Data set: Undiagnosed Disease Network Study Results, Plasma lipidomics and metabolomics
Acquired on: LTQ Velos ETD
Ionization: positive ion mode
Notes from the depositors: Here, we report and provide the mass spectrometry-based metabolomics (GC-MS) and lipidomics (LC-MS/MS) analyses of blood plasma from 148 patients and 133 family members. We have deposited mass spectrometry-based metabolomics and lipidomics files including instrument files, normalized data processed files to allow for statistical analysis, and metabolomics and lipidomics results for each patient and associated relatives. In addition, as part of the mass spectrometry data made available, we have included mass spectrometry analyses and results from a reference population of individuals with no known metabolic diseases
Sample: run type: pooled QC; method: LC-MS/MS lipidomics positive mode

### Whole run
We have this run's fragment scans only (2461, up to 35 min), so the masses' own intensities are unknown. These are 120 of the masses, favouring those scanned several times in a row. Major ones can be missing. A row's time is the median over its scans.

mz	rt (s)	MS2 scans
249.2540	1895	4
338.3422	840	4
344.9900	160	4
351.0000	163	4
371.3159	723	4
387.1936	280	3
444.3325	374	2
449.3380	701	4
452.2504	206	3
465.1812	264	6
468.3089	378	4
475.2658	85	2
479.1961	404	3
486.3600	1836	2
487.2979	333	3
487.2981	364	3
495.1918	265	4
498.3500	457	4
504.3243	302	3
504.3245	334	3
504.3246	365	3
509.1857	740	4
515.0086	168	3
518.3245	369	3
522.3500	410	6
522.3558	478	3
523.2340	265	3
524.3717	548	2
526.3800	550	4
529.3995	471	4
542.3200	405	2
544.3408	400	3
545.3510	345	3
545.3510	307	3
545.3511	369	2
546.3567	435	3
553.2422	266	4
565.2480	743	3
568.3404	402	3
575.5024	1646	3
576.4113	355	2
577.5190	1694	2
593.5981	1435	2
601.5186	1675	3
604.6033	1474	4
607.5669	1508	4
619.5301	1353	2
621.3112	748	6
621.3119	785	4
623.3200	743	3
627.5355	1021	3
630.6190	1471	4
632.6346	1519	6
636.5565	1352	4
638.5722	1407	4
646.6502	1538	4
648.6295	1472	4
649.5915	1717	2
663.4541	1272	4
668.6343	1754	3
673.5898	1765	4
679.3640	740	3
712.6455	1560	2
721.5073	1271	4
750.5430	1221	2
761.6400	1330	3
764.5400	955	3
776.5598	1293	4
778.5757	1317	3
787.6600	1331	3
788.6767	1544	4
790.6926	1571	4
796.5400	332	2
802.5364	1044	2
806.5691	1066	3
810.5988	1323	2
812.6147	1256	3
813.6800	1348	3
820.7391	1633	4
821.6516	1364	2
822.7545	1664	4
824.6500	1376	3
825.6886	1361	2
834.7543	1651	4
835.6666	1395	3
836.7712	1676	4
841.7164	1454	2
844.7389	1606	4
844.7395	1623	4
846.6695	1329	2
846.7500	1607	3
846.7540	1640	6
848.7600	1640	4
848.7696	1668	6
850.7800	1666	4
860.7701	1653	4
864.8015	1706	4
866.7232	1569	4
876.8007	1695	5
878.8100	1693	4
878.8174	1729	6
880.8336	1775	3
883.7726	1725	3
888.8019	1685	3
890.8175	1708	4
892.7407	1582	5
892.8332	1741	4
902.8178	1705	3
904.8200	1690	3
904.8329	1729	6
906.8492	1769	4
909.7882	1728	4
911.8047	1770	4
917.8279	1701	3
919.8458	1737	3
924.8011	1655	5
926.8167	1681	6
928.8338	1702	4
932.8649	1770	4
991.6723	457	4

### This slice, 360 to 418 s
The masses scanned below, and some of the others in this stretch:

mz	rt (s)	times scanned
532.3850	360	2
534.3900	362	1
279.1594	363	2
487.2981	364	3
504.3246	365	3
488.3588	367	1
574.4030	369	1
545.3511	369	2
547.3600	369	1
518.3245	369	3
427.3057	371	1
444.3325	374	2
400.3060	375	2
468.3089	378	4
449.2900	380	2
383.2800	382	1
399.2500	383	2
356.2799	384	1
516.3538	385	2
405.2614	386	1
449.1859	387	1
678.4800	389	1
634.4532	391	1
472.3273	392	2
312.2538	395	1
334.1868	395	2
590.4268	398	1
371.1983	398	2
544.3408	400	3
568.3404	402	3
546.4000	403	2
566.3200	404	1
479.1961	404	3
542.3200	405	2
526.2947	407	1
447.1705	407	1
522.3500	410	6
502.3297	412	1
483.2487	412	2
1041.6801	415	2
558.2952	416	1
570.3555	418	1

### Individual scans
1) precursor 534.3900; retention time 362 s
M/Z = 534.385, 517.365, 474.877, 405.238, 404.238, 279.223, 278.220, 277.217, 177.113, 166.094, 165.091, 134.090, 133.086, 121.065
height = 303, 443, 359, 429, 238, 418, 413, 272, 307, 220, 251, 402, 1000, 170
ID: Precursor loses NH3 to 517.365. Fragments with one fitting formula: 133.086 C6H13O3+, 121.065 C8H9O+. No confident formula. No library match.

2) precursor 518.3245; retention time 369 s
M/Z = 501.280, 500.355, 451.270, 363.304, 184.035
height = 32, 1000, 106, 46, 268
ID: Composition C26H49NO7P+; not identified further. This scan alone may not settle the call. Much of the strong signal is not assigned to this ion.

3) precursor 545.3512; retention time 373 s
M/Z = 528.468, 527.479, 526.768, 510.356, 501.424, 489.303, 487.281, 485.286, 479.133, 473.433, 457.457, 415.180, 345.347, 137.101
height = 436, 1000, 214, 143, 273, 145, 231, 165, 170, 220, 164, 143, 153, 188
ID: Best ion formula, uncertain: C31H50N2O4P+. Another ion of the same compound would help confirm this.

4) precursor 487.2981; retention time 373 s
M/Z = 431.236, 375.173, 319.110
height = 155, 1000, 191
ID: Tentatively CC(C)(C)c1cc2c(c(C(C)(C)C)c1)OP(=O)(O)Oc1c(cc(C(C)(C)C)cc1C(C)(C)C)C2 (C29H43O4P, [M+H]+). Estimated probability 0.53.
Structure candidates for C29H43O4P [M+H]+, most likely first:
- CC(C)(C)c1cc2c(c(C(C)(C)C)c1)OP(=O)(O)Oc1c(cc(C(C)(C)C)cc1C(C)(C)C)C2 53%
- CC(C)(C)c1ccc2c(C(C)(C)C)c1Cc1c(C(C)(C)C)ccc(c1C(C)(C)C)OP(=O)(O)O2 4%
- COP1(=O)Oc2c(cc(C(C)(C)C)cc2C(C)(C)C)-c2cc(C(C)(C)C)cc(C(C)(C)C)c2O1 4%
- CC(C)(C)c1cc2c(c(C(C)(C)C)c1)Cc1c(cc(C(C)(C)C)cc1C(C)(C)C)OP(=O)(O)O2 4%
- other 35%
Peak formulas, by exact mass:
- m/z 319.110 C17H20O4P+
- m/z 375.173 C21H28O4P+
- m/z 431.236 C25H36O4P+ (loss of C4H8)

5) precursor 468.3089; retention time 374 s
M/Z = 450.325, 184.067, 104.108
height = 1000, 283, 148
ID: Composition C22H47NO7P+; not identified further. Much of the strong signal is not assigned to this ion.

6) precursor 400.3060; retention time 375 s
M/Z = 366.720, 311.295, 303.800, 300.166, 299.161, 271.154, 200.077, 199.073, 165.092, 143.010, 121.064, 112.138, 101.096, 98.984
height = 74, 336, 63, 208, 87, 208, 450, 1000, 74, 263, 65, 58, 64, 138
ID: Best ion formula, uncertain: C22H42NO5+. This scan alone may not settle the call. Much of the strong signal is not assigned to this ion.

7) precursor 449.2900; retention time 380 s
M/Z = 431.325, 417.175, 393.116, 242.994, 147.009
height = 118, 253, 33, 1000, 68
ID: Tentative formulas, best first: C26H41O6+, score 0.19. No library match.

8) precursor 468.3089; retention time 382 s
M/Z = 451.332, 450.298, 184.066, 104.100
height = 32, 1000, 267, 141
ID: Composition C22H47NO7P+; not identified further. Estimated probability 0.93. Likely class: Glycerophospholipids. This scan alone may not settle the call.
Peak formulas, by exact mass:
- m/z 450.298 C22H45NO6P+ (loss of H2O)

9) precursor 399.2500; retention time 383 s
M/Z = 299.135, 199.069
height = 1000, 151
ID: Composition C18H40O7P+; not identified further. This scan alone may not settle the call. Much of the strong signal is not assigned to this ion.

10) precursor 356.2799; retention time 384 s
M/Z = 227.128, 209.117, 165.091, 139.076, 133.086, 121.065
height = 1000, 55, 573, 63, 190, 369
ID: Composition C20H38NO4+; not identified further. Estimated probability 1.00. Likely class: Benzene and substituted derivatives.
Peak formulas, by exact mass:
- m/z 121.065 C8H9O+
- m/z 139.076 C8H11O2+
- m/z 165.091 C10H13O2+
- m/z 227.128 C12H19O4+

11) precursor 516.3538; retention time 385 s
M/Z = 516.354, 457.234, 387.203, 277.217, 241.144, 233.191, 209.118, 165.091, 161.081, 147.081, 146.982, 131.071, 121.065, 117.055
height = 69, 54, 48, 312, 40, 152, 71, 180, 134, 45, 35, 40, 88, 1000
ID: Ion C27H50NO8+, likely [M+NH4]+ of C27H46O8; structure open. Estimated probability 0.98. Likely class: Benzene and substituted derivatives.
Structure candidates for C27H46O8 [M+NH4]+, most likely first:
- COC(=O)COCCOCCOCCOCCOCCOc1ccc(C(C)(C)CC(C)(C)C)cc1 (in silico) 23%
- other 77%
Peak formulas, by exact mass:
- m/z 117.055 C5H9O3+
- m/z 121.065 C8H9O+
- m/z 131.071 C6H11O3+
- m/z 147.081 C10H11O+
- m/z 161.081 C7H13O4+
- m/z 165.091 C10H13O2+
- m/z 209.118 C12H17O3+
- m/z 233.191 C16H25O+
- m/z 277.217 C18H29O2+
- m/z 387.203 C19H31O8+
- m/z 516.354 C27H50NO8+ precursor

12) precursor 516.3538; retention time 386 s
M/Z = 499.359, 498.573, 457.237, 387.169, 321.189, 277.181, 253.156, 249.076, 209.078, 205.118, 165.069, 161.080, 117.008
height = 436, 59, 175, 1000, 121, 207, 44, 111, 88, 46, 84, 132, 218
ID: Composition C27H50NO8+; not identified further. This scan alone may not settle the call. Much of the strong signal is not assigned to this ion.

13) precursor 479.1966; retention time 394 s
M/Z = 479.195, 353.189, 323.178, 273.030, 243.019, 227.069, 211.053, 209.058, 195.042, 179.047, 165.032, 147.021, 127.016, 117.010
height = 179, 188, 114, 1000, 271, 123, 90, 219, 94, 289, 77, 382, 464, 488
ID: Ion C21H37O8P2+, likely [M+H]+ of C21H36O8P2; structure open. Estimated probability 0.81.
Structure candidates for C21H36O8P2 [M+H]+, most likely first:
- COP(=O)(OC)OCC1(CO)COP(Oc2ccc(C(C)(C)C)cc2C(C)(C)C)OC1 (in silico) 13%
- other 87%
Peak formulas, by exact mass:
- m/z 127.016 C2H8O4P+
- m/z 147.021 C5H8O3P+
- m/z 165.032 C5H10O4P+
- m/z 179.047 C6H12O4P+
- m/z 195.042 C6H12O5P+
- m/z 209.058 C7H14O5P+
- m/z 211.053 C10H12O3P+
- m/z 243.019 C6H13O6P2+
- m/z 273.030 C7H15O7P2+
- m/z 323.178 C18H28O3P+
- m/z 353.189 C19H30O4P+
- m/z 479.195 C21H37O8P2+ precursor

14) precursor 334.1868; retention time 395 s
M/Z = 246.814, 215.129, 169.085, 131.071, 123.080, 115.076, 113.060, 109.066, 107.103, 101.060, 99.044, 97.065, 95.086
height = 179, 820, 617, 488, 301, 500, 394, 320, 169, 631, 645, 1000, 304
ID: Best ion formula, uncertain: C15H28NO7+. This spectrum alone may not be enough to confirm it. Estimated probability 0.82.
Peak formulas, by exact mass:
- m/z 95.086 C7H11+
- m/z 97.065 C6H9O+
- m/z 99.044 C5H7O2+
- m/z 101.060 C5H9O2+
- m/z 109.066 C7H9O+
- m/z 113.060 C6H9O2+
- m/z 115.076 C6H11O2+
- m/z 123.080 C8H11O+
- m/z 131.071 C6H11O3+
- m/z 169.085 C9H13O3+
- m/z 215.129 C11H19O4+

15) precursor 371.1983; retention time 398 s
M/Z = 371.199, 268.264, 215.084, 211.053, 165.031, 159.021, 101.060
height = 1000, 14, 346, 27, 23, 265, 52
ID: Likely metal adduct ion. Estimated probability 0.51.

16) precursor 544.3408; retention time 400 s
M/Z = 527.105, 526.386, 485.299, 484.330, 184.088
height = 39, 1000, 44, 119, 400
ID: Best ion formula, uncertain: C28H51NO7P+. This scan alone may not settle the call. Much of the strong signal is not assigned to this ion.

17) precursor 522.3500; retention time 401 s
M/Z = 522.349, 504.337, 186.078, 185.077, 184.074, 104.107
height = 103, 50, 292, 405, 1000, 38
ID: Tentatively the lipid LPC 18:2 (C26H50NO7P, [M+H]+). The selected precursor is its M+2 isotope peak. Estimated probability 0.50.

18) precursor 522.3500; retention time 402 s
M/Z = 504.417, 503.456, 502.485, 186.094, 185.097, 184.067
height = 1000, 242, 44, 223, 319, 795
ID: Best ion formula, uncertain: C26H51NO7P+. The selected precursor is its M+2 isotope peak.

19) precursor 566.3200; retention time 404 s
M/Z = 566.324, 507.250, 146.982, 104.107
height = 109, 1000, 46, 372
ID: Probably LPC 20:4, C28H50NO7P, as [M+Na]+. Estimated probability 0.89.
Peak formulas, by exact mass:
- m/z 104.107 C5H14NO+
- m/z 146.982 C2H5NaO4P+
- m/z 507.250 C25H41NaO7P+ (loss of C3H9N)
- m/z 566.324 C28H50NNaO7P+ precursor

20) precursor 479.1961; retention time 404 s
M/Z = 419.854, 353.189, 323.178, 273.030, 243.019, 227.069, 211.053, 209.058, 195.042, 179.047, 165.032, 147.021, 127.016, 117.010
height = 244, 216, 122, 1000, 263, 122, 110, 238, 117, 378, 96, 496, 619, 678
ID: Ion C21H37O8P2+, likely [M+H]+ of C21H36O8P2; structure open. Estimated probability 0.80.
Structure candidates for C21H36O8P2 [M+H]+, most likely first:
- COP(=O)(OC)OCC1(CO)COP(Oc2ccc(C(C)(C)C)cc2C(C)(C)C)OC1 (in silico) 13%
- other 87%
Peak formulas, by exact mass:
- m/z 127.016 C2H8O4P+
- m/z 147.021 C5H8O3P+
- m/z 165.032 C5H10O4P+
- m/z 179.047 C6H12O4P+
- m/z 195.042 C6H12O5P+
- m/z 209.058 C7H14O5P+
- m/z 211.053 C10H12O3P+
- m/z 243.019 C6H13O6P2+
- m/z 273.030 C7H15O7P2+
- m/z 323.178 C18H28O3P+
- m/z 353.189 C19H30O4P+

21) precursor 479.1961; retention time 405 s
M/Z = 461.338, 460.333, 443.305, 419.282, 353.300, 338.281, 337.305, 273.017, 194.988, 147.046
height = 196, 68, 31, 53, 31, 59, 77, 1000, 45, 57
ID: Best ion formula, uncertain: C21H37O8P2+. This scan alone may not settle the call.

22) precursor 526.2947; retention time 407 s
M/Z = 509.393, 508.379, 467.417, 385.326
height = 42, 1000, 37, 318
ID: Best ion formula, uncertain: C30H36N7O2+. This scan alone may not settle the call.

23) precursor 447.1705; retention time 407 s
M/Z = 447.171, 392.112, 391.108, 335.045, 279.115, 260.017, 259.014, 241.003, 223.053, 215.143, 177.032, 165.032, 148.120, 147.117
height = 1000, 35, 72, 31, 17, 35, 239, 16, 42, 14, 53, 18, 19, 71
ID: Precursor loses C4H8 to 391.108. Fragments with one fitting formula: 147.117 C11H15+. Tentative formulas, best first: C21H27N4O5S+, score 0.44. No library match.

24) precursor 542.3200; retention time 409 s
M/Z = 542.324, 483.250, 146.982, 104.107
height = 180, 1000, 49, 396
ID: Ion C26H50NNaO7P+, likely [M+Na]+ of C26H50NO7P; structure open. Estimated probability 0.96. Likely class: Glycerophospholipids.
Peak formulas, by exact mass:
- m/z 104.107 C5H14NO+
- m/z 146.982 C2H5NaO4P+
- m/z 483.250 C23H41NaO7P+ (loss of C3H9N)
- m/z 542.324 C26H50NNaO7P+ precursor

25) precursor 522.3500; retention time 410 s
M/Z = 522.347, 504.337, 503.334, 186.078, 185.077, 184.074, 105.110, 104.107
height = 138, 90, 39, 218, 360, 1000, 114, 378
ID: Best ion formula, uncertain: C26H51NO7P+. The selected precursor is its M+2 isotope peak. Estimated probability 0.50.

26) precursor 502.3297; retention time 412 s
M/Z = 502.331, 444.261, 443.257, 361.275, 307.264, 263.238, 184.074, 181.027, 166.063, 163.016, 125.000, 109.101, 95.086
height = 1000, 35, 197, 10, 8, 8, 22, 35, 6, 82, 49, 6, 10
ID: Probably LPC O-18:4, C26H48NO6P, as [M+H]+. Estimated probability 0.87.
Peak formulas, by exact mass:
- m/z 95.086 C7H11+
- m/z 125.000 C2H6O4P+
- m/z 163.016 C5H8O4P+
- m/z 181.027 C5H10O5P+
- m/z 184.074 C5H15NO4P+
- m/z 263.238 C18H31O+
- m/z 307.264 C20H35O2+
- m/z 361.275 C23H37O3+
- m/z 443.257 C23H40O6P+ (loss of C3H9N)
- m/z 502.331 C26H49NO6P+ precursor

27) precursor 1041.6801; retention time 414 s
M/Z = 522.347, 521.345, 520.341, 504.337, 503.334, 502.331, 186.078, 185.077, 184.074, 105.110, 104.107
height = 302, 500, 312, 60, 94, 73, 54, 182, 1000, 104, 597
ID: Best ion formula, uncertain: C52H101N2O14P2+. The selected precursor is its M+2 isotope peak. Estimated probability 0.75.

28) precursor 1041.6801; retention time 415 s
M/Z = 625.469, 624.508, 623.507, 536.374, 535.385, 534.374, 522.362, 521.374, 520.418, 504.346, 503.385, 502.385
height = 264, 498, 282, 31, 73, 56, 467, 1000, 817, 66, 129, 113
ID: Best ion formula, uncertain: C52H101N2O14P2+. The selected precursor is its M+2 isotope peak.

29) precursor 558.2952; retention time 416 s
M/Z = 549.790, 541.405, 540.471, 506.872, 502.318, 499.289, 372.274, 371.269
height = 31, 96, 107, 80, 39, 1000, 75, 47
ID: Composition C26H50KNO7P+; not identified further. Another ion of the same compound would help confirm this.

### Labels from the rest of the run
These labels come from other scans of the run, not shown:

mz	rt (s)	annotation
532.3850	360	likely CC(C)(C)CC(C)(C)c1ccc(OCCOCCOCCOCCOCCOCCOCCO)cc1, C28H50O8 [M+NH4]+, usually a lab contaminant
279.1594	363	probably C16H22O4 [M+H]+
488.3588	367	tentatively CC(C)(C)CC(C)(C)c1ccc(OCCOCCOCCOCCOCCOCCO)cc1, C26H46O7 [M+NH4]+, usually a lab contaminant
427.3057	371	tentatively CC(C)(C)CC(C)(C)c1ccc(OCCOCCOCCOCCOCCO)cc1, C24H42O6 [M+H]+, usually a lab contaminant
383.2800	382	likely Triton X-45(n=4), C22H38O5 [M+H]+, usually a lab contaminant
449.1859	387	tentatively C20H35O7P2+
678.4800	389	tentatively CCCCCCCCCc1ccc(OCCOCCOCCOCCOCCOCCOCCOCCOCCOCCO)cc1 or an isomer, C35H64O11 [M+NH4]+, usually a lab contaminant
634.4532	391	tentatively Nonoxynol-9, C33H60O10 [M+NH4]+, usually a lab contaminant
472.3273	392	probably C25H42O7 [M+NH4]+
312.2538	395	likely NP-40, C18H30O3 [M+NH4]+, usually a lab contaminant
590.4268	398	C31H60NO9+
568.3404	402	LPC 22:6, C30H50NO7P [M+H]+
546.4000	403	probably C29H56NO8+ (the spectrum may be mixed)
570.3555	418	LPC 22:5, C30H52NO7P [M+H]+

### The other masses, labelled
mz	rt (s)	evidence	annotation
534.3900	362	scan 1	unassigned
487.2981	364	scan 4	tentatively CC(C)(C)c1cc2c(c(C(C)(C)C)c1)OP(=O)(O)Oc1c(cc(C(C)(C)C)cc1C(C)(C)C)C2, C29H43O4P [M+H]+, usually a lab contaminant
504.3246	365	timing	probably [M+NH4]+ of the molecule that gives 487.2981 (C29H43O4P), usually a lab contaminant
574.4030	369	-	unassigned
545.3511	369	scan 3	tentatively C31H50N2O4P+
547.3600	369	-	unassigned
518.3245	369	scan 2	probably C26H49NO7P+ (the spectrum may be mixed)
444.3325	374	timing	probably [M+NH4]+ of the molecule that gives 427.3057 (tentatively CC(C)(C)CC(C)(C)c1ccc(OCCOCCOCCOCCOCCO)cc1), usually a lab contaminant
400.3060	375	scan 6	tentatively C22H42NO5+ (the spectrum may be mixed), in a PEG-type series, so probably a contaminant
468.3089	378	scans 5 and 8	probably C22H47NO7P+ (the spectrum may be mixed)
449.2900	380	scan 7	unassigned
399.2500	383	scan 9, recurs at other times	probably C18H40O7P+ (the spectrum may be mixed) (perhaps background, or a peak's tail)
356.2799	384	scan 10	C20H38NO4+, in a PEG-type series, so probably a contaminant
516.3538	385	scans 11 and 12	probably C27H46O8 [M+NH4]+
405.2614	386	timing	probably [M+Na]+ of the molecule that gives 383.2800 (likely Triton X-45(n=4)), usually a lab contaminant
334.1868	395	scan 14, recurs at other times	tentatively C15H28NO7+ (perhaps background, or a peak's tail)
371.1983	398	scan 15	probably a metal adduct ion
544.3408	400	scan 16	tentatively C28H51NO7P+ (the spectrum may be mixed)
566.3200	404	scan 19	likely LPC 20:4, C28H50NO7P [M+Na]+
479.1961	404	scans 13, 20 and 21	probably C21H36O8P2 [M+H]+
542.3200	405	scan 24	probably C26H50NO7P [M+Na]+
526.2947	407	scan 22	tentatively C30H36N7O2+
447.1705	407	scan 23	unassigned
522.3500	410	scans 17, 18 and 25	perhaps an isotope peak of C26H51NO7P+
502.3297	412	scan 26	likely LPC O-18:4, C26H48NO6P [M+H]+
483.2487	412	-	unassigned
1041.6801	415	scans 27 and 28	perhaps an isotope peak of C52H101N2O14P2+
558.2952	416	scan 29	probably C26H50KNO7P+

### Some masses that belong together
- At 364 s, 2 masses probably come from one molecule, tentatively CC(C)(C)c1cc2c(c(C(C)(C)C)c1)OP(=O)(O)Oc1c(cc(C(C)(C)C)cc1C(C)(C)C)C2 (C29H43O4P), usually a lab contaminant: 487.2981 [M+H]+ and 504.3246 [M+NH4]+.
- At 371 s, 2 masses probably come from one molecule, tentatively CC(C)(C)CC(C)(C)c1ccc(OCCOCCOCCOCCOCCO)cc1 (C24H42O6), usually a lab contaminant: 427.3057 [M+H]+ and 444.3325 [M+NH4]+.
- At 382 s, 2 masses probably come from one molecule, likely Triton X-45(n=4) (C22H38O5), usually a lab contaminant: 383.2800 [M+H]+ and 405.2614 [M+Na]+.